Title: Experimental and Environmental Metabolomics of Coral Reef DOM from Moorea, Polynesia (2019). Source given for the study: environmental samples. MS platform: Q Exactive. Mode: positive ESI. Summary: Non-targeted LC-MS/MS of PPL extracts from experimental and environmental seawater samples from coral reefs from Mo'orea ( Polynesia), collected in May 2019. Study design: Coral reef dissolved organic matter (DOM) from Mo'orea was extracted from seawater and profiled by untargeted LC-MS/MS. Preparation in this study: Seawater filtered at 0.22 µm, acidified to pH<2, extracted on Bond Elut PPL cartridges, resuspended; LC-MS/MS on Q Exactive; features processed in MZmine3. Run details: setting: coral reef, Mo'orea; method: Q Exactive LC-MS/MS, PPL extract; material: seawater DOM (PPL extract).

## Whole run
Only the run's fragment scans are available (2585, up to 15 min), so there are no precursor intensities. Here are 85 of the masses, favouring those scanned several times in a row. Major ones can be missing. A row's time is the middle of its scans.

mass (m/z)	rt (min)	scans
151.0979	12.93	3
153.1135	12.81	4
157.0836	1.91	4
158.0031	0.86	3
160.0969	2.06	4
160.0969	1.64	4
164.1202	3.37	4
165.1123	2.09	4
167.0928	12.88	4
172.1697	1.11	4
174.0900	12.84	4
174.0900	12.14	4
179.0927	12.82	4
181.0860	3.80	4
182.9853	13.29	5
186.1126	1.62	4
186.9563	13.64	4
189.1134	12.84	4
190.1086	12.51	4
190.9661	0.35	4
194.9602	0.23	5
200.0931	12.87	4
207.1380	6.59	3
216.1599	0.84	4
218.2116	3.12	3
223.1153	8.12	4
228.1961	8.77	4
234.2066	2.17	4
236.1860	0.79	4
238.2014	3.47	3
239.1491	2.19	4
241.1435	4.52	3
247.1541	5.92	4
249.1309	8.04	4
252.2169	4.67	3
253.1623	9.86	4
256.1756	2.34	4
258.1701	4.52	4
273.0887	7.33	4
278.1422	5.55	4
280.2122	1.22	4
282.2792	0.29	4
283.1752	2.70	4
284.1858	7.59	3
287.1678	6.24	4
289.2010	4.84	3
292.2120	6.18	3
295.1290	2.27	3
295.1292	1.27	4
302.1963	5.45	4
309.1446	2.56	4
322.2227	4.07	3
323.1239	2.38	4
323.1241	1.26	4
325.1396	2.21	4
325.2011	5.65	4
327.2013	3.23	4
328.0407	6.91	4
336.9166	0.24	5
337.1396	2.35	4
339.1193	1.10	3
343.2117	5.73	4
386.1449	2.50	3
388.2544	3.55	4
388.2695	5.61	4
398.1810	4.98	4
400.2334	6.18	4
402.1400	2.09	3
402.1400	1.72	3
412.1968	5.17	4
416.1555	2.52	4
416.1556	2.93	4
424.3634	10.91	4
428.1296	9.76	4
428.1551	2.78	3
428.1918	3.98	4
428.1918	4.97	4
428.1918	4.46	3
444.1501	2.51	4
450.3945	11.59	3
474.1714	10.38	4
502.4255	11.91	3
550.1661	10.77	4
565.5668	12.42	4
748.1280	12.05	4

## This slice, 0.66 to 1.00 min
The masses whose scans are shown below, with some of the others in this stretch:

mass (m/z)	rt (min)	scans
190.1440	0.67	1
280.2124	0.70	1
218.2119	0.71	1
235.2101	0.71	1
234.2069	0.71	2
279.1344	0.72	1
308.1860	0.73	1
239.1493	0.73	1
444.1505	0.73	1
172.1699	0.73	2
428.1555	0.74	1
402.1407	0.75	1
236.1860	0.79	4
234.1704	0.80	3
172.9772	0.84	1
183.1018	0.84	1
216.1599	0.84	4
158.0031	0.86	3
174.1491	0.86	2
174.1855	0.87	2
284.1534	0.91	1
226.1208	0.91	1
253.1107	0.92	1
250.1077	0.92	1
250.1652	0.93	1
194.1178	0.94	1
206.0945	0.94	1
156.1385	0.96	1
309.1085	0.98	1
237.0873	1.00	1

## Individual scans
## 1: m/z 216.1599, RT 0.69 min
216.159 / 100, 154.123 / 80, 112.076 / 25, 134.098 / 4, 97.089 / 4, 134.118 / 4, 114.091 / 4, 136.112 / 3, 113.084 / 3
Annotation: Likely formula C11H21NO3 ([M+H]+, ion C11H22NO3+).
Assigned peaks: 112.076 C6H10NO+ (loss of C5H12O2); 114.091 C6H12NO+ (loss of C5H10O2); 134.118 C6H16NO2+ (loss of C5H6O); 136.112 C9H14N+; 154.123 C9H16NO+ (loss of C2H6O2); 216.159 C11H22NO3+ precursor

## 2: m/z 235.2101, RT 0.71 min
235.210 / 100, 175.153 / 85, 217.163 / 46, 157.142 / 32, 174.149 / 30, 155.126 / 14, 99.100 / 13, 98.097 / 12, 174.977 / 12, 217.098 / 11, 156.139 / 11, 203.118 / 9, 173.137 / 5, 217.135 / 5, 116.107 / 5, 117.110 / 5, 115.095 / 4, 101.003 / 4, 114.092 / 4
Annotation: Composition C12H28NO3+; not identified further. The selected precursor is its M+1 isotope peak.

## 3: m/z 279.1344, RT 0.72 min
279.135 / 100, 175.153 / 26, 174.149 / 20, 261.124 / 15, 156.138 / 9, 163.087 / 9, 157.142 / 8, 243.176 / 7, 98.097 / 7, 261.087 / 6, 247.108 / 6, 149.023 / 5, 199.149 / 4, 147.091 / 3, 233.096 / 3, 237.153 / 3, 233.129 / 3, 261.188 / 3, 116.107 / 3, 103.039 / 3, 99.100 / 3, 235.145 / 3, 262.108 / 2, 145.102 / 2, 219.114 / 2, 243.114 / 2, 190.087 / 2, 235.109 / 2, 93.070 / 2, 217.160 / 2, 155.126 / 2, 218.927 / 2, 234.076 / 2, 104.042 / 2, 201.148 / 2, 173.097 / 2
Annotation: Tentative composition C14H19N2O4+. A better scan would help confirm this.

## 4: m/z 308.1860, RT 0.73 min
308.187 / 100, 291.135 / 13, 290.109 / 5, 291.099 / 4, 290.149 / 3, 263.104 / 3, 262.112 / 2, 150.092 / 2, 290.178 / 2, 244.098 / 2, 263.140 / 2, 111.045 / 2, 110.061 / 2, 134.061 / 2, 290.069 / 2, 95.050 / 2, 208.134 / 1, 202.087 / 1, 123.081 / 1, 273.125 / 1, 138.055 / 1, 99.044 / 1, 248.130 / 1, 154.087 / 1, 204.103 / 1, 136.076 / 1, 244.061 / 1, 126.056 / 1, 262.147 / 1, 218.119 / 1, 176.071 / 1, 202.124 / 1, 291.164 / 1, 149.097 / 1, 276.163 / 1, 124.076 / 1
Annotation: Tentative composition C17H26NO4+.

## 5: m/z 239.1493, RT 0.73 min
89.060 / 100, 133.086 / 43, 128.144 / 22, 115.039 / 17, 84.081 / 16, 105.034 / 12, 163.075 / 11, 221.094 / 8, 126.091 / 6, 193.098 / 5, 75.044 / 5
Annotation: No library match. No confident formula. Low-mass fragments fit 133.086 C6H13O3+, 128.144 C8H18N+, 126.091 C7H12NO+, 89.060 C4H9O2+, 84.081 C5H10N+. Commonly read as 133.086 (polyethylene glycol unit), 89.060 (polyethylene glycol unit), 84.081 (lysine or pipecolate immonium), though other structures fit.

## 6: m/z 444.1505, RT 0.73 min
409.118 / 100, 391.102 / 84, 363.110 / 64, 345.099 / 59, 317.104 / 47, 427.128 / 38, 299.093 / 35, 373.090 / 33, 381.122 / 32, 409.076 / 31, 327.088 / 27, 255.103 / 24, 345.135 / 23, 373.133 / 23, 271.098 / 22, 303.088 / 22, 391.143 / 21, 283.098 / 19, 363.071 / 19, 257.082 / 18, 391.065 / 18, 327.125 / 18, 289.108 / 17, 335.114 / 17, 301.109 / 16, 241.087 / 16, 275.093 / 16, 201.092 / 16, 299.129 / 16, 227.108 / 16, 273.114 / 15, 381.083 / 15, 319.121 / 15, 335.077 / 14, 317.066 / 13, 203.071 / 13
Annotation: Likely formula C19H22O11 ([M+NH4]+, ion C19H26NO11+).

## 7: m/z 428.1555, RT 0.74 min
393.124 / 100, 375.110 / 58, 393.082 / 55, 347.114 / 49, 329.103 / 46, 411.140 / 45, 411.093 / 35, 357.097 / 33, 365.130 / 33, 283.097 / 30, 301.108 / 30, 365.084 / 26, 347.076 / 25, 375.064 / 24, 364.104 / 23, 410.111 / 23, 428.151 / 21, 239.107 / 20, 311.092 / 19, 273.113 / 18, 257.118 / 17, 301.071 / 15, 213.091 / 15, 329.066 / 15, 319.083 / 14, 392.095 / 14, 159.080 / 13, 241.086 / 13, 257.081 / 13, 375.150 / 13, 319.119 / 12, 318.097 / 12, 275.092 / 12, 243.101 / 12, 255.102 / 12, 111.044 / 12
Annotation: Composition C19H26NO10+; not identified further.

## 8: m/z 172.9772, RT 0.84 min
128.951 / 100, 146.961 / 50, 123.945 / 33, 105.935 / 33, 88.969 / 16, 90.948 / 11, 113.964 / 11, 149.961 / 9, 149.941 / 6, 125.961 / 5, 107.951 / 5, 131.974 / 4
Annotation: Likely inorganic or metal-containing ion.

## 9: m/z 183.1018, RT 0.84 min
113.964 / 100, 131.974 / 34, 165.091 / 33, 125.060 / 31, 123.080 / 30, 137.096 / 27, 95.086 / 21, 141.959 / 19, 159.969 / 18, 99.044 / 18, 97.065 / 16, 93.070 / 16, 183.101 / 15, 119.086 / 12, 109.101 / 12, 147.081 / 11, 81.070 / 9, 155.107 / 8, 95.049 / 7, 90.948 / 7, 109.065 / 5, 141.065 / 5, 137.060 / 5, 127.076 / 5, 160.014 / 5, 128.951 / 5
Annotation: Likely formula C10H14O3 ([M+H]+, ion C10H15O3+).
Assigned peaks: 81.070 C6H9+ (loss of C4H6O3); 93.070 C7H9+ (loss of C3H6O3); 95.049 C6H7O+ (loss of C4H8O2); 95.086 C7H11+ (loss of C3H4O3); 97.065 C6H9O+ (loss of C4H6O2); 99.044 C5H7O2+ (loss of C5H8O); 109.065 C7H9O+ (loss of C3H6O2); 109.101 C8H13+ (loss of C2H2O3); 119.086 C9H11+ (loss of CH2O2 + H2O); 123.080 C8H11O+ (loss of C2H4O2); 125.060 C7H9O2+ (loss of C3H6O); 127.076 C7H11O2+ (loss of C3H4O); 137.060 C8H9O2+ (loss of C2H6O); 137.096 C9H13O+ (loss of CH2O2); 147.081 C10H11O+ (loss of 2 H2O); 155.107 C9H15O2+ (loss of CO); 165.091 C10H13O2+ (loss of H2O); 183.101 C10H15O3+ precursor

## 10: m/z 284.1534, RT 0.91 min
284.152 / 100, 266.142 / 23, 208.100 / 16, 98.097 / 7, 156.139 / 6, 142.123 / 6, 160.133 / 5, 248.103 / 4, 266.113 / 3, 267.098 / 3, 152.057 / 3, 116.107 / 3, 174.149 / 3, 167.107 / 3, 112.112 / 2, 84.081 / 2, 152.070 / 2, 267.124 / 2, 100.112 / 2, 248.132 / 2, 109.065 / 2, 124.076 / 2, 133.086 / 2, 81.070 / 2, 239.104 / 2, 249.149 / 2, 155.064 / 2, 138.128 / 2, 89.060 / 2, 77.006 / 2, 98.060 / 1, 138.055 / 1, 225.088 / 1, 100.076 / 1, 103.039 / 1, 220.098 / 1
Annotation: Tentative composition C11H26NO5S+.
Assigned peaks: 77.006 C2H5OS+; 81.070 C6H9+; 84.081 C5H10N+; 89.060 C4H9O2+ (loss of C7H17NO3S); 98.060 C5H8NO+; 98.097 C6H12N+; 100.076 C5H10NO+; 100.112 C6H14N+ (loss of C5H12O5S); 103.039 C4H7O3+; 109.065 C7H9O+; 112.112 C7H14N+; 116.107 C6H14NO+ (loss of C5H12O4S); 124.076 C7H10NO+; 133.086 C6H13O3+ (loss of C5H13NO2S); 138.055 C7H8NO2+; 138.128 C9H16N+; 142.123 C8H16NO+; 152.070 C8H10NO2+; 156.139 C9H18NO+; 160.133 C8H18NO2+ (loss of C3H8O3S); 167.107 C10H15O2+; 174.149 C9H20NO2+ (loss of C2H6O3S); 208.100 C8H18NO3S+ (loss of C3H8O2); 248.132 C11H22NO3S+ (loss of 2 H2O); 266.142 C11H24NO4S+ (loss of H2O); 284.152 C11H26NO5S+ precursor

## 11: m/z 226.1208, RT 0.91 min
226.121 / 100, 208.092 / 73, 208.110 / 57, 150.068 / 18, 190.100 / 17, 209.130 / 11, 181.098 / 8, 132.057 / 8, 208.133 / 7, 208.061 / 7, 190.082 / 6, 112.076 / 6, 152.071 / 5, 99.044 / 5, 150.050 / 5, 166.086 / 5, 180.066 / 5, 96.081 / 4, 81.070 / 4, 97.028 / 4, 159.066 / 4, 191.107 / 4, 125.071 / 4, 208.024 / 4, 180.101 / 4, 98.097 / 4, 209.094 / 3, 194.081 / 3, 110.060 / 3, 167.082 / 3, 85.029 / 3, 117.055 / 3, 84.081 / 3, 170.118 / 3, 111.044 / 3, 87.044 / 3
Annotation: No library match. No confident formula. Neutral losses: H2O to 208.110, 2 H2O to 190.100. Low-mass fragments fit 125.071 C6H9N2O+, 112.076 C6H10NO+, 96.081 C6H10N+, 81.070 C6H9+.

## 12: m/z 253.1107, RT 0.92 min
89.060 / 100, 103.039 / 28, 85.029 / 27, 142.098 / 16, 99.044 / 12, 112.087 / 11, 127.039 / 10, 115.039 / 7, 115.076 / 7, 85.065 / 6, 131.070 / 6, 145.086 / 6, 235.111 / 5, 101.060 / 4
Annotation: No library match. Candidate ion formulas, none certain: C10H21O5S+ 0.12. Low-mass fragments fit 145.086 C7H13O3+, 142.098 C6H12N3O+, 131.070 C6H11O3+, 115.076 C6H11O2+, 112.087 C5H10N3+, 103.039 C4H7O3+, 89.060 C4H9O2+, 85.065 C5H9O+. Commonly read as 89.060 (polyethylene glycol unit), though other structures fit.

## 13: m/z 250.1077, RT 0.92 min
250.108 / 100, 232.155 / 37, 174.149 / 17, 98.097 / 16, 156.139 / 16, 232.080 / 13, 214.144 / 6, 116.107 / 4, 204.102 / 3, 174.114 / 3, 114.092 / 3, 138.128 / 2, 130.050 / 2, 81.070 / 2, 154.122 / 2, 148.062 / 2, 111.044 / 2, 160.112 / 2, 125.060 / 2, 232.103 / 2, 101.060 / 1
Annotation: Composition C13H16NO4+; not identified further. A better scan would help confirm this.

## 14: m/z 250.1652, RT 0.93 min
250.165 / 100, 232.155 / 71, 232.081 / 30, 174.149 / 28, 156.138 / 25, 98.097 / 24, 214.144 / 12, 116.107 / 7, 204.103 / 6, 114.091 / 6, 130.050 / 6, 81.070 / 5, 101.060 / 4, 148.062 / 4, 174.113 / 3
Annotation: Likely formula C11H23NO5 ([M+H]+, ion C11H24NO5+).
Assigned peaks: 81.070 C6H9+; 98.097 C6H12N+ (loss of C5H12O5); 101.060 C5H9O2+ (loss of C6H15NO3); 114.091 C6H12NO+ (loss of C5H12O4); 116.107 C6H14NO+ (loss of C5H10O4); 130.050 C5H8NO3+; 156.138 C9H18NO+ (loss of C2H6O4); 174.113 C8H16NO3+ (loss of C3H8O2); 174.149 C9H20NO2+ (loss of C2H4O3); 214.144 C11H20NO3+ (loss of 2 H2O); 232.155 C11H22NO4+ (loss of H2O); 250.165 C11H24NO5+ precursor

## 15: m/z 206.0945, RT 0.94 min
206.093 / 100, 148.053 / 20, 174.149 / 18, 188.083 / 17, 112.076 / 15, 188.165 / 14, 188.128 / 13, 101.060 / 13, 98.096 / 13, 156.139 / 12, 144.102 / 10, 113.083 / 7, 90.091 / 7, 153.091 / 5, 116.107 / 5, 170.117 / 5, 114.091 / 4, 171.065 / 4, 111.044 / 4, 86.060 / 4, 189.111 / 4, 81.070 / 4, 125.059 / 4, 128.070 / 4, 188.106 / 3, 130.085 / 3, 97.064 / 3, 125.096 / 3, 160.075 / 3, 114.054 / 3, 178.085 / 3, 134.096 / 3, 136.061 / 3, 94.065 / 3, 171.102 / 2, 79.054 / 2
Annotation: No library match. No confident formula. Neutral losses: HCl to 170.117. Low-mass fragments fit 153.091 C9H13O2+, 144.102 C7H14NO2+, 125.096 C8H13O+, 116.107 C6H14NO+, 112.076 C6H10NO+, 101.060 C5H9O2+, 98.096 C6H12N+, 90.091 C4H12NO+, 86.060 C4H8NO+, 81.070 C6H9+, 79.054 C6H7+.

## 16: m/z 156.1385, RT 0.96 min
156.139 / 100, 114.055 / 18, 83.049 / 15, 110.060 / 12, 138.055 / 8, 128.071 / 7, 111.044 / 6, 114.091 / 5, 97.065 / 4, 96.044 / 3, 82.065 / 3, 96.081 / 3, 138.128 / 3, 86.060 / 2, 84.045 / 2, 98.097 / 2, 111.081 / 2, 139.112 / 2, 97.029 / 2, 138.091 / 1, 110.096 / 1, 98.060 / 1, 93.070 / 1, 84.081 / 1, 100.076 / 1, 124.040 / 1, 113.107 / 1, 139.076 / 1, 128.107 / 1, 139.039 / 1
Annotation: Likely formula C9H17NO ([M+H]+, ion C9H18NO+).

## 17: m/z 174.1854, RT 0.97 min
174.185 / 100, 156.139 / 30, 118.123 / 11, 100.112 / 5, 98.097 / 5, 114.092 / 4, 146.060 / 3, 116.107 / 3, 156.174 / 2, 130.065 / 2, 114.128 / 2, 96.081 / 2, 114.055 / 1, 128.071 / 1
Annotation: Likely formula C10H23NO ([M+H]+, ion C10H24NO+).

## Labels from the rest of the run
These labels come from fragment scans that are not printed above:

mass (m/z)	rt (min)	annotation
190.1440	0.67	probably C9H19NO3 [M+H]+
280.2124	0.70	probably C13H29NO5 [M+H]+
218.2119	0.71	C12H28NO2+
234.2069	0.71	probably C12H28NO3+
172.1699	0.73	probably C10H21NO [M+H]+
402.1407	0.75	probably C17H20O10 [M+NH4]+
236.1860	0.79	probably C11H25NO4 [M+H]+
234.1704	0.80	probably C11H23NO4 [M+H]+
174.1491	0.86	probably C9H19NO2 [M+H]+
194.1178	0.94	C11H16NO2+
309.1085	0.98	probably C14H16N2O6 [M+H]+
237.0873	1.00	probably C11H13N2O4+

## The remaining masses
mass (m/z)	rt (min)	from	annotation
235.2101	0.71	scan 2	perhaps an isotope peak of C12H28NO3+
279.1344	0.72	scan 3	tentatively C14H19N2O4+
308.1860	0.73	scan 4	tentatively C17H26NO4+
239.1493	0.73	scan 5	unlabelled
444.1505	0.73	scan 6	probably C19H22O11 [M+NH4]+
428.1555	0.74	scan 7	probably C19H26NO10+
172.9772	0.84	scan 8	probably an inorganic or metal-containing ion
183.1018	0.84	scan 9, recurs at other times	probably C10H14O3 [M+H]+ (perhaps background, or a peak's tail)
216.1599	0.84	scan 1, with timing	probably [M+H-H2O]+ of the molecule that gives 234.1704 (C11H23NO4)
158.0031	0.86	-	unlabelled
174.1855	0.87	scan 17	probably C10H23NO [M+H]+
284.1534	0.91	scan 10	tentatively C11H26NO5S+
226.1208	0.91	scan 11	unlabelled
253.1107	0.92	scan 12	unlabelled
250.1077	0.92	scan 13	probably C13H16NO4+
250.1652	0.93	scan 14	probably C11H23NO5 [M+H]+
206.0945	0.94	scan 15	unlabelled
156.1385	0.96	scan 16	probably C9H17NO [M+H]+

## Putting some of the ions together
- At 0.80 min, 2 masses probably come from one molecule, C11H23NO4: 234.1704 [M+H]+ and 216.1599 [M+H-H2O]+.